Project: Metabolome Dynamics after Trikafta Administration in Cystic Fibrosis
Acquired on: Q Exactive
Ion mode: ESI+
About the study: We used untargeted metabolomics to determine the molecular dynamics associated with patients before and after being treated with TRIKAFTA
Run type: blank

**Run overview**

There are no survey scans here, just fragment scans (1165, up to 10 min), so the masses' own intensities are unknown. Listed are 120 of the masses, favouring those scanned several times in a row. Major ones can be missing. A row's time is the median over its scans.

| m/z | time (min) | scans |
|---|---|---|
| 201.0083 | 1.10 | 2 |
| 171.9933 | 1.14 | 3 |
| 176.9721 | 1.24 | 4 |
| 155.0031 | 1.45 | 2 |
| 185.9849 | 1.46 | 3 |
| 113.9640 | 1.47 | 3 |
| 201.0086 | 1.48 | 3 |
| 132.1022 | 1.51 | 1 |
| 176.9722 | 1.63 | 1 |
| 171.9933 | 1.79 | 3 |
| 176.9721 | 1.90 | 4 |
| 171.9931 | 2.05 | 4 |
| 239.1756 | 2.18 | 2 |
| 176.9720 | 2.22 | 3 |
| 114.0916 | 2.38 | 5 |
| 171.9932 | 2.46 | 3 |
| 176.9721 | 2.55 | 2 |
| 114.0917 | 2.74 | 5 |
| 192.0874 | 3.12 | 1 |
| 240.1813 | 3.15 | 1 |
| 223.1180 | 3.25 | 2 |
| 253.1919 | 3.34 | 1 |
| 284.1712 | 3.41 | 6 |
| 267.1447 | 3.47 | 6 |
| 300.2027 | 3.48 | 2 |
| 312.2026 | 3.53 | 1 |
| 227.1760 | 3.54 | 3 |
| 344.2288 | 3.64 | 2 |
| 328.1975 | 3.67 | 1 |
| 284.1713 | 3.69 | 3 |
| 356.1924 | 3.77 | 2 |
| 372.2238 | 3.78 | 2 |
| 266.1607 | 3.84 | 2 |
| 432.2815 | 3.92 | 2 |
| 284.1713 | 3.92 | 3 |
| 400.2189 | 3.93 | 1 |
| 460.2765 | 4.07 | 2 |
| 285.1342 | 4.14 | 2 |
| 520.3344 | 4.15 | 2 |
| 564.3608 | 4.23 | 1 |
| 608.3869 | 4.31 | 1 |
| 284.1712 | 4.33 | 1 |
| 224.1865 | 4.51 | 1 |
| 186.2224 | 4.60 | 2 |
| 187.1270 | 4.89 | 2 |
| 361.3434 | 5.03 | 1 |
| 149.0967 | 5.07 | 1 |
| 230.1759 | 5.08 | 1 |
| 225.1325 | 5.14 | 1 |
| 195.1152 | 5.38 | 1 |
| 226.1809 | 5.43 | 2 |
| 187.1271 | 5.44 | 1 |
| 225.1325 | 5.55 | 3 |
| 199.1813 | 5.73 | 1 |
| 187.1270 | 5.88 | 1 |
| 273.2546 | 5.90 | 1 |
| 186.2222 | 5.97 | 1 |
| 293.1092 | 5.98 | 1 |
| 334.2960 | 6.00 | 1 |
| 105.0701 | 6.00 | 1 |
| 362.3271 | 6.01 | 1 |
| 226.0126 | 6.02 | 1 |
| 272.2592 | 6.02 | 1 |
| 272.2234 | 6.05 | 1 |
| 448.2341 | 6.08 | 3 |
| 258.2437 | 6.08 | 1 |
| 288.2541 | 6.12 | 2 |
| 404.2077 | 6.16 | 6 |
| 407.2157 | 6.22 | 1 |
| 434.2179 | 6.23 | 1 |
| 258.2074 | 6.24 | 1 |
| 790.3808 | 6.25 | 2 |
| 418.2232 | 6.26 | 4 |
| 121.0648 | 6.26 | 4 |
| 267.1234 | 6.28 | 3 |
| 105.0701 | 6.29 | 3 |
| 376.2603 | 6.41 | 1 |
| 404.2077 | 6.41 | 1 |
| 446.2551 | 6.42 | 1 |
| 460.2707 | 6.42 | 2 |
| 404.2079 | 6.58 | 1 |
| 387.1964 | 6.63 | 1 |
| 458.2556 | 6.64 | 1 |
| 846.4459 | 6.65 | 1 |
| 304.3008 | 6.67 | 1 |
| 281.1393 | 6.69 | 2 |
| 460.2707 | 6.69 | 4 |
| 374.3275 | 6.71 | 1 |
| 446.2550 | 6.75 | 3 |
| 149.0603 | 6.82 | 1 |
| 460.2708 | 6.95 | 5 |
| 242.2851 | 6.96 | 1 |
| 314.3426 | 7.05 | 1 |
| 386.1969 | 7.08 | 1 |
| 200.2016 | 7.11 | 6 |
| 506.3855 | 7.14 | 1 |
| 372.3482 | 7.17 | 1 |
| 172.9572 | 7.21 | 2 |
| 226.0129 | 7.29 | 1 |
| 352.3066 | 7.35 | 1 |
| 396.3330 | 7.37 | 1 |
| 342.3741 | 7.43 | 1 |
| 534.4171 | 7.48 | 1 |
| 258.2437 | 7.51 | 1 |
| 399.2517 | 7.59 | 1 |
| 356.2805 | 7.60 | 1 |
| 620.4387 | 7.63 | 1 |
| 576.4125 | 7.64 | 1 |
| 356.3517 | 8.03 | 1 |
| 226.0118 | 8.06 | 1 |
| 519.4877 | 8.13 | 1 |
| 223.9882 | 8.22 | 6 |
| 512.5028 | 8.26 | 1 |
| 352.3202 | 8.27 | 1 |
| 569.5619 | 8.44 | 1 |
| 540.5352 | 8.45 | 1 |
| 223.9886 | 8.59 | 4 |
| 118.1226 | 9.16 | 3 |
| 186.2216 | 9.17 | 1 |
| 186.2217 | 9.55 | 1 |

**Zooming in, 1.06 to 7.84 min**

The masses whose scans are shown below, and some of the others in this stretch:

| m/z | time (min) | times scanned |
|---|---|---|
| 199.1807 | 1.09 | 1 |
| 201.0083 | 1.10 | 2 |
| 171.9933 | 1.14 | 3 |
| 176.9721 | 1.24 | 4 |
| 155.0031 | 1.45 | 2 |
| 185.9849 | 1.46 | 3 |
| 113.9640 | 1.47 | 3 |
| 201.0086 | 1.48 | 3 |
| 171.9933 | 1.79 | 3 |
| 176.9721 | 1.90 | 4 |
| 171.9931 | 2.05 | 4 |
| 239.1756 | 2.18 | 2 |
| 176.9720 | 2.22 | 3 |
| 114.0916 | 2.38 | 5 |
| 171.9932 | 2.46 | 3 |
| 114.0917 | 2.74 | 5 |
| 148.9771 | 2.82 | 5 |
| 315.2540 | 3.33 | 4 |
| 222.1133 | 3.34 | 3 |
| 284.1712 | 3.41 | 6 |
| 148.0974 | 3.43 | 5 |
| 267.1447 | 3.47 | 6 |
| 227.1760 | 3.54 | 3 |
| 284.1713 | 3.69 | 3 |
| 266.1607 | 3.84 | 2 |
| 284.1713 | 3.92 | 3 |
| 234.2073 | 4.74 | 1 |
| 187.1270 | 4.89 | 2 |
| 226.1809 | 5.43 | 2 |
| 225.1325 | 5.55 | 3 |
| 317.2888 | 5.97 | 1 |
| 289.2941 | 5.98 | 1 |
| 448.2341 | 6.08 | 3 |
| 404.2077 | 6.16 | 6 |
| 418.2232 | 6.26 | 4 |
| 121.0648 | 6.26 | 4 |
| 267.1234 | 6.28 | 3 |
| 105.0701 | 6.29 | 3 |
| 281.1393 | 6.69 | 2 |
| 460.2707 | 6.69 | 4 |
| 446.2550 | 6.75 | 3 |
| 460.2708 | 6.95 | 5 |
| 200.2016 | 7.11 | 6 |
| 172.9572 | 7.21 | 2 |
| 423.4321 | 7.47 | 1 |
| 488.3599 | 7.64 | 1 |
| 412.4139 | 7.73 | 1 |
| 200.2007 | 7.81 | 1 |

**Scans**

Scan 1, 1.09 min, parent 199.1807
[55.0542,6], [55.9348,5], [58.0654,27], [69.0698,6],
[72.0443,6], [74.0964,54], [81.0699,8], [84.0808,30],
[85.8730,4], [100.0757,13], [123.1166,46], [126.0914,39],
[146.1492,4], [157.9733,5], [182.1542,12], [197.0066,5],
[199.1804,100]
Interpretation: [M+H]+ of C11H22N2O, probably N-(2,2,6,6-tetramethylpiperidin-4-yl)acetamide, CC(=O)NC1CC(C)(C)NC(C)(C)C1. Confidence 0.74.
Assigned peaks:
  55.0542 = C4H7+
  58.0654 = C3H8N+
  69.0698 = C5H9+
  72.0443 = C3H6NO+
  74.0964 = C4H12N+
  81.0699 = C6H9+
  84.0808 = C5H10N+ tetrahydropyridinium (piperidine type)
  100.0757 = C5H10NO+ (C6H13N lost)
  123.1166 = C9H15+ (C2H8N2O lost)
  126.0914 = C7H12NO+ (C4H11N lost)
  182.1542 = C11H20NO+ (NH3 lost)
  199.1804 = C11H23N2O+ precursor
Structure candidates for C11H22N2O [M+H]+, most likely first:
  N-(2,2,6,6-tetramethylpiperidin-4-yl)acetamide, CC(=O)NC1CC(C)(C)NC(C)(C)C1 (0.74)
  something else (0.26)

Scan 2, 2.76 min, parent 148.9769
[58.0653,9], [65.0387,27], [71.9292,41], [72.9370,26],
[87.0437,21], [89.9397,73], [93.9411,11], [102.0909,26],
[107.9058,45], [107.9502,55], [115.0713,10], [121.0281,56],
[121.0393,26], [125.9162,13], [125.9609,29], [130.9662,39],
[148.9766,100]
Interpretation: Reads as inorganic or metal-containing ion. Confidence 0.80.

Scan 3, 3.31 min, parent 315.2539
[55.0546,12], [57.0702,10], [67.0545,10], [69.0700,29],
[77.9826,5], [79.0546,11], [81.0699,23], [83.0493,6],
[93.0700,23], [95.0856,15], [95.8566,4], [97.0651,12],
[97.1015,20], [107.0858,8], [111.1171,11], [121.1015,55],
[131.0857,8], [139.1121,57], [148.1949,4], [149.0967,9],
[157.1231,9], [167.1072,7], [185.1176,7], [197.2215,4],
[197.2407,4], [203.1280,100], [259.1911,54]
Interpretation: [M+H]+, C18H34O4, CCCCOC(=O)CCCCCCCCC(=O)OCCCC, Dibutyl sebacate [level 2].
Assigned peaks:
  55.0546 = C4H7+
  57.0702 = C4H9+ from *CCCC
  67.0545 = C5H7+
  69.0700 = C5H9+
  79.0546 = C6H7+
  81.0699 = C6H9+
  83.0493 = C5H7O+
  93.0700 = C7H9+
  95.0856 = C7H11+
  97.0651 = C6H9O+
  97.1015 = C7H13+
  107.0858 = C8H11+
  111.1171 = C8H15+
  121.1015 = C9H13+
  131.0857 = C10H11+
  139.1121 = C9H15O+
  149.0967 = C10H13O+
  157.1231 = C9H17O2+ from *CCCCC(=O)OCCCC
  167.1072 = C10H15O2+
  185.1176 = C10H17O3+
  203.1280 = C10H19O4+
  259.1911 = C14H27O4+ from *OC(=O)CCCCCCCCC(=O)OCCCC

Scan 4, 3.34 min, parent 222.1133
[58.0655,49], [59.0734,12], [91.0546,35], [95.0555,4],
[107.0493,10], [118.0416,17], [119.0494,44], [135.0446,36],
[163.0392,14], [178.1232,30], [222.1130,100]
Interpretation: The ion is C12H16NO3+. Confidence 1.00.
Assigned peaks:
  58.0655 = C3H8N+
  91.0546 = C7H7+
  107.0493 = C7H7O+
  118.0416 = C8H6O+•
  119.0494 = C8H7O+
  135.0446 = C8H7O2+ (C4H9NO lost)
  163.0392 = C9H7O3+ (C3H9N lost)
  178.1232 = C11H16NO+ (CO2 lost)
  222.1130 = C12H16NO3+ precursor

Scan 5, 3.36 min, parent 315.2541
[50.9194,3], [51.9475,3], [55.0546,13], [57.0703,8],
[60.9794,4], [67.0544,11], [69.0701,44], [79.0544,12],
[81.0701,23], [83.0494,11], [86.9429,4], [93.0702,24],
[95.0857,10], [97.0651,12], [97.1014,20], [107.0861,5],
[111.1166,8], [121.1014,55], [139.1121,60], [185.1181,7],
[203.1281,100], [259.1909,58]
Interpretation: [M+H]+ of Dibutyl sebacate (C18H34O4); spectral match. CCCCOC(=O)CCCCCCCCC(=O)OCCCC.
Assigned peaks:
  55.0546 = C4H7+
  57.0703 = C4H9+ from *CCCC
  67.0544 = C5H7+
  69.0701 = C5H9+
  79.0544 = C6H7+
  81.0701 = C6H9+
  83.0494 = C5H7O+
  93.0702 = C7H9+
  95.0857 = C7H11+
  97.0651 = C6H9O+
  97.1014 = C7H13+
  107.0861 = C8H11+
  111.1166 = C8H15+
  121.1014 = C9H13+
  139.1121 = C9H15O+
  185.1181 = C10H17O3+
  203.1281 = C10H19O4+
  259.1909 = C14H27O4+ from *OC(=O)CCCCCCCCC(=O)OCCCC

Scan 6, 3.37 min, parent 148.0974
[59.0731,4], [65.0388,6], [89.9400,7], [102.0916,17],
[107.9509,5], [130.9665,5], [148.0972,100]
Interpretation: The ion is C6H14NO3+. Confidence 1.00.
Assigned peaks:
  65.0388 = C5H5+
  102.0916 = C5H12NO+ (CH2O2 lost)
  148.0972 = C6H14NO3+ precursor

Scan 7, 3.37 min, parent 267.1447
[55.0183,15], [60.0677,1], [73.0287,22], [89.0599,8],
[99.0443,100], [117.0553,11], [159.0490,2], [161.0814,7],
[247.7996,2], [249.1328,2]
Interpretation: Likely formula C11H22O7 ([M+H]+, ion C11H23O7+). Confidence 0.99.
Assigned peaks:
  55.0183 = C3H3O+
  73.0287 = C3H5O2+
  89.0599 = C4H9O2+
  99.0443 = C5H7O2+
  117.0553 = C5H9O3+
  161.0814 = C7H13O4+
Structure candidates for C11H22O7 [M+H]+, most likely first:
  O=C(O)CCOCCOCCOCCOCCO (in silico) (0.04)
  O=C(CCO)OCCOCCOCCOCCO (in silico) (0.03)
  O=C(CCOCCO)OCCOCCOCCO (in silico) (0.03)
  something else (0.90)

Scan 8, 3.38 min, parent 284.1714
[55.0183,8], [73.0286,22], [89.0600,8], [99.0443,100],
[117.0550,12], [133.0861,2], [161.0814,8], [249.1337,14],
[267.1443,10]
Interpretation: Appears at about the same time as scan 7, and the two masses fit one molecule, C11H22O7, as [M+H]+ there and [M+NH4]+ here. So this ion is probably C11H26NO7+.
Assigned peaks:
  55.0183 = C3H3O+
  73.0286 = C3H5O2+
  89.0600 = C4H9O2+
  99.0443 = C5H7O2+
  117.0550 = C5H9O3+
  249.1337 = C11H21O6+ (H2O + NH3 lost)
  267.1443 = C11H23O7+ (NH3 lost)

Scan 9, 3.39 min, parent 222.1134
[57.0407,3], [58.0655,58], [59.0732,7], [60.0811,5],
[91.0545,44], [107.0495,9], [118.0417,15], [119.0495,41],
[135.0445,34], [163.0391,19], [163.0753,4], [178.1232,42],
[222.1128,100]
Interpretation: The ion is C12H16NO3+. Confidence 1.00.
Assigned peaks:
  58.0655 = C3H8N+
  60.0811 = C3H10N+
  91.0545 = C7H7+
  107.0495 = C7H7O+
  118.0417 = C8H6O+•
  119.0495 = C8H7O+
  135.0445 = C8H7O2+ (C4H9NO lost)
  163.0391 = C9H7O3+ (C3H9N lost)
  163.0753 = C10H11O2+ (C2H5NO lost)
  178.1232 = C11H16NO+ (CO2 lost)
  222.1128 = C12H16NO3+ precursor

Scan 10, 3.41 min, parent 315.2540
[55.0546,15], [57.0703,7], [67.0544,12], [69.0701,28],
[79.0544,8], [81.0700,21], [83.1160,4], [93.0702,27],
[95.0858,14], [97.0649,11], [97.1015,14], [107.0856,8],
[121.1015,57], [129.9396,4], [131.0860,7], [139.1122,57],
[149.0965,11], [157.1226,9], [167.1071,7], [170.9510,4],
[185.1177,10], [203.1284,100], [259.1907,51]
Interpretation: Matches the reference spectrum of Dibutyl sebacate. Formula C18H34O4, ion [M+H]+, structure C(CCC)OC(=O)CCCCCCCCC(=O)OCCCC.
Assigned peaks:
  55.0546 = C4H7+
  57.0703 = C4H9+ from *CCCC
  67.0544 = C5H7+
  69.0701 = C5H9+
  79.0544 = C6H7+
  81.0700 = C6H9+
  93.0702 = C7H9+
  95.0858 = C7H11+
  97.0649 = C6H9O+
  97.1015 = C7H13+
  107.0856 = C8H11+
  121.1015 = C9H13+
  131.0860 = C10H11+
  139.1122 = C9H15O+
  149.0965 = C10H13O+
  157.1226 = C9H17O2+ from *CCCCC(=O)OCCCC
  167.1071 = C10H15O2+
  185.1177 = C10H17O3+
  203.1284 = C10H19O4+
  259.1907 = C14H27O4+ from *OC(=O)CCCCCCCCC(=O)OCCCC

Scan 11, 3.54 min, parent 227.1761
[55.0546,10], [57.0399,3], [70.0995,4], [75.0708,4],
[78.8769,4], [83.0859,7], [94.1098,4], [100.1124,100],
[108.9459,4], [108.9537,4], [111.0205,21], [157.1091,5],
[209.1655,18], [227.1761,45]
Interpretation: Tentatively 1,8-diazacyclotetradecane-2,7-dione, O=C1CCCCC(=O)NCCCCCCN1 (C12H22N2O2, [M+H]+). A better scan would help confirm this. Confidence 0.59.
Assigned peaks:
  55.0546 = C4H7+
  83.0859 = C6H11+
  100.1124 = C6H14N+
  209.1655 = C12H21N2O+ (H2O lost)
  227.1761 = C12H23N2O2+ precursor
Structure candidates for C12H22N2O2 [M+H]+, most likely first:
  1,8-diazacyclotetradecane-2,7-dione, O=C1CCCCC(=O)NCCCCCCN1 (0.59)
  something else (0.41)

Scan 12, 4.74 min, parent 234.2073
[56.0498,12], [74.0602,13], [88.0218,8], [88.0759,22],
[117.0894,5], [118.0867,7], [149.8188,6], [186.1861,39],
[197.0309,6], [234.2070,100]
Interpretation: Likely formula C12H27NO3 ([M+H]+, ion C12H28NO3+). Confidence 0.78.
Assigned peaks:
  56.0498 = C3H6N+
  74.0602 = C3H8NO+
  88.0759 = C4H10NO+
  118.0867 = C5H12NO2+
  186.1861 = C11H24NO+ (CH4O2 lost)
  234.2070 = C12H28NO3+ precursor
Structure candidates for C12H27NO3 [M+H]+, most likely first:
  N,N-bis(2-hydroxyethyl)octan-1-amine oxide, CCCCCCCC[N+]([O-])(CCO)CCO (0.52)
  CCCCC(CC)C[N+]([O-])(CCO)CCO (in silico) (0.03)
  something else (0.45)

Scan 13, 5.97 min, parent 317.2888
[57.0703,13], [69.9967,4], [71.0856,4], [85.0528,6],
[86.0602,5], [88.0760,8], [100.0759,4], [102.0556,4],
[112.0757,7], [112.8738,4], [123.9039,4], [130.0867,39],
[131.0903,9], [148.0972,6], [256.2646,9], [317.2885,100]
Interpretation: Ion formula probably C18H38NO3+. The selected precursor is its M+1 isotope peak. Confidence 0.63.

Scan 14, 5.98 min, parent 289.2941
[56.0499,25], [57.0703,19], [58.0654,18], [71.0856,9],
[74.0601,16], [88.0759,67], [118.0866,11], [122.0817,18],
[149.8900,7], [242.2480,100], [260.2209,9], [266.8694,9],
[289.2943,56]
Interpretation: Ion formula probably C17H38NO2+. The selected precursor is its M+1 isotope peak. Confidence 0.67.

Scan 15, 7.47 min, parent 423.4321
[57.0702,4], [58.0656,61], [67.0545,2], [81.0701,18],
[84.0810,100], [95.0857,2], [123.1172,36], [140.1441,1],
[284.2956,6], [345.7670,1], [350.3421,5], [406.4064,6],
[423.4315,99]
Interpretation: [M+H]+ of C27H54N2O; probably N-(2,2,6,6-tetramethylpiperidin-4-yl)octadecanamide, CCCCCCCCCCCCCCCCCC(=O)NC1CC(C)(C)NC(C)(C)C1 or a near isomer. Confidence 0.78.
Assigned peaks:
  57.0702 = C4H9+
  58.0656 = C3H8N+
  81.0701 = C6H9+
  84.0810 = C5H10N+
  123.1172 = C9H15+
  284.2956 = C18H38NO+
  350.3421 = C23H44NO+ (C4H11N lost)
  406.4064 = C27H52NO+ (NH3 lost)
  423.4315 = C27H55N2O+ precursor

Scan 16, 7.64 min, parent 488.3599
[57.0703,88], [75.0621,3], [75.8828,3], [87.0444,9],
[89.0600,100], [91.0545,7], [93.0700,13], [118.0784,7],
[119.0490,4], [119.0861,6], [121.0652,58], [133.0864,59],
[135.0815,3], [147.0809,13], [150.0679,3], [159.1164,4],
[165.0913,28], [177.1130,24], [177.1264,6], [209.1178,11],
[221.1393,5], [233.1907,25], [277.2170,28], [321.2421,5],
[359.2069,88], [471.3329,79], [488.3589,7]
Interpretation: [M+NH4]+ of C26H46O7, probably CC(C)(C)CC(C)(C)c1ccc(OCCOCCOCCOCCOCCOCCO)cc1. Confidence 0.78. Likely class: Benzene and substituted derivatives.
Assigned peaks:
  57.0703 = C4H9+ from *C(C)(C)C
  87.0444 = C4H7O2+
  91.0545 = C7H7+
  93.0700 = C7H9+
  119.0861 = C9H11+
  121.0652 = C8H9O+
  147.0809 = C10H11O+
  159.1164 = C12H15+
  165.0913 = C10H13O2+
  209.1178 = C12H17O3+
  233.1907 = C16H25O+ from *CCOc1ccc(C(C)(C)CC(C)(C)C)cc1
  359.2069 = C18H31O7+ from *c1ccc(OCCOCCOCCOCCOCCOCCO)cc1
  471.3329 = C26H47O7+ (NH3 lost)
  488.3589 = C26H50NO7+ precursor
Structure candidates for C26H46O7 [M+NH4]+, most likely first:
  CC(C)(C)CC(C)(C)c1ccc(OCCOCCOCCOCCOCCOCCO)cc1 (0.78)
  something else (0.22)

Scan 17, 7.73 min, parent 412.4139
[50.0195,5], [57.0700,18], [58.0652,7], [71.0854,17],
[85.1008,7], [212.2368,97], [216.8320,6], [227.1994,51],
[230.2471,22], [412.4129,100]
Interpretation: By mass alone: 85.1008 C6H13+, 71.0854 C5H11+, 58.0652 C3H8N+, 57.0700 C4H9+.

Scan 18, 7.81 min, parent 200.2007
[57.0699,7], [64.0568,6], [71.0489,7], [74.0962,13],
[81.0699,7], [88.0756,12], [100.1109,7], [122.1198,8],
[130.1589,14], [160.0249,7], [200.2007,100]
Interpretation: Likely formula C12H25NO ([M+H]+, ion C12H26NO+). Confidence 0.89.
Assigned peaks:
  57.0699 = C4H9+
  71.0489 = C4H7O+
  74.0962 = C4H12N+
  81.0699 = C6H9+
  88.0756 = C4H10NO+
  130.1589 = C8H20N+ (C4H6O lost)
  200.2007 = C12H26NO+ precursor
Structure candidates for C12H25NO [M+H]+, most likely first:
  4-(dibutylamino)butanal, CCCCN(CCCC)CCCC=O (0.20)
  Dodecanamide, CCCCCCCCCCCC(N)=O (0.09)
  something else (0.71)

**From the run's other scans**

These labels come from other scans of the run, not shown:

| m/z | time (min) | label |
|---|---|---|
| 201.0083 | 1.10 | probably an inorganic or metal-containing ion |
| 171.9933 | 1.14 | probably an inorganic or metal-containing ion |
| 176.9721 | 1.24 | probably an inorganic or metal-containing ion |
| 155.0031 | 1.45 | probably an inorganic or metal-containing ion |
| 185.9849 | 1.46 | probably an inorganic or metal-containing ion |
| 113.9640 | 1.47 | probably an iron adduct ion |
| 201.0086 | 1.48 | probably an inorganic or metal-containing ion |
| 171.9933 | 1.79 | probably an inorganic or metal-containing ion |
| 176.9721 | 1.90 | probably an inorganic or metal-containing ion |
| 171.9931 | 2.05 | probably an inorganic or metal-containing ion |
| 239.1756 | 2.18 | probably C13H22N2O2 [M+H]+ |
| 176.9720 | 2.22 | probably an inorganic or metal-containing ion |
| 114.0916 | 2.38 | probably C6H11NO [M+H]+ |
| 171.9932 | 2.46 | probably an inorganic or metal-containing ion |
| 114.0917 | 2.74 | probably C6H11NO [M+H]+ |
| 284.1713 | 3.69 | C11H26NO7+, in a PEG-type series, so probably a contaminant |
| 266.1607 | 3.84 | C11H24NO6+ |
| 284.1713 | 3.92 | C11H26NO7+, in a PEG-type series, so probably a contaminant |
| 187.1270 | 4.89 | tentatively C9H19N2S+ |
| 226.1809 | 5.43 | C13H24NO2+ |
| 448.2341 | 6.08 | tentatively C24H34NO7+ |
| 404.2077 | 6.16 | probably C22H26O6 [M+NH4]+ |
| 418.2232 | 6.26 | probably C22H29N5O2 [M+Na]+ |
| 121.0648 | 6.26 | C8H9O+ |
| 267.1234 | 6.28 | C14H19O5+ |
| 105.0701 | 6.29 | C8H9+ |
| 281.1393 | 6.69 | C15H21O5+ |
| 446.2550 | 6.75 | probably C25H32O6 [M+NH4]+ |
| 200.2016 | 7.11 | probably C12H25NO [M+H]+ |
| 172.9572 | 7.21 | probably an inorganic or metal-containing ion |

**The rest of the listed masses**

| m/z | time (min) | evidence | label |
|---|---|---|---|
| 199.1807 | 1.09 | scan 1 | likely N-(2,2,6,6-tetramethylpiperidin-4-yl)acetamide, C11H22N2O [M+H]+, usually a lab contaminant |
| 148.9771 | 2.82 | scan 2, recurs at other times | probably an inorganic or metal-containing ion (perhaps background, or a peak's tail) |
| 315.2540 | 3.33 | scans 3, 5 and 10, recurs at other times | putatively Dibutyl sebacate, C18H34O4 [M+H]+, usually a lab contaminant (perhaps background, or a peak's tail) |
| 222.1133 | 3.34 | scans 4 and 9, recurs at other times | C12H16NO3+ (perhaps background, or a peak's tail) |
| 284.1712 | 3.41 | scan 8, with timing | probably [M+NH4]+ of the molecule that gives 267.1447 (C11H22O7) |
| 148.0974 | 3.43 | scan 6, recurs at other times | C6H14NO3+ (perhaps background, or a peak's tail) |
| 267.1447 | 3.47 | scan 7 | probably C11H22O7 [M+H]+ |
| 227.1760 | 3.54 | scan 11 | tentatively 1,8-diazacyclotetradecane-2,7-dione, C12H22N2O2 [M+H]+, usually a lab contaminant |
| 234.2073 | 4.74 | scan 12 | probably C12H27NO3 [M+H]+ |
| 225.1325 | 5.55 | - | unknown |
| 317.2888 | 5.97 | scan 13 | perhaps an isotope peak of C18H38NO3+ |
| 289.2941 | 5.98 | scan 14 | perhaps an isotope peak of C17H38NO2+ |
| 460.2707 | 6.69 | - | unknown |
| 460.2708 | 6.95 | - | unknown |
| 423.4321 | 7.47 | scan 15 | likely N-(2,2,6,6-tetramethylpiperidin-4-yl)octadecanamide or an isomer, C27H54N2O [M+H]+, usually a lab contaminant |
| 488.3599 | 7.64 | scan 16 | likely CC(C)(C)CC(C)(C)c1ccc(OCCOCCOCCOCCOCCOCCO)cc1, C26H46O7 [M+NH4]+, usually a lab contaminant |
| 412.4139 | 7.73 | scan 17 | unknown |
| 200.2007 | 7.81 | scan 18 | probably C12H25NO [M+H]+ |

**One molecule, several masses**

- At 3.47 min, 2 masses probably come from one molecule, C11H22O7: 267.1447 [M+H]+ and 284.1712 [M+NH4]+.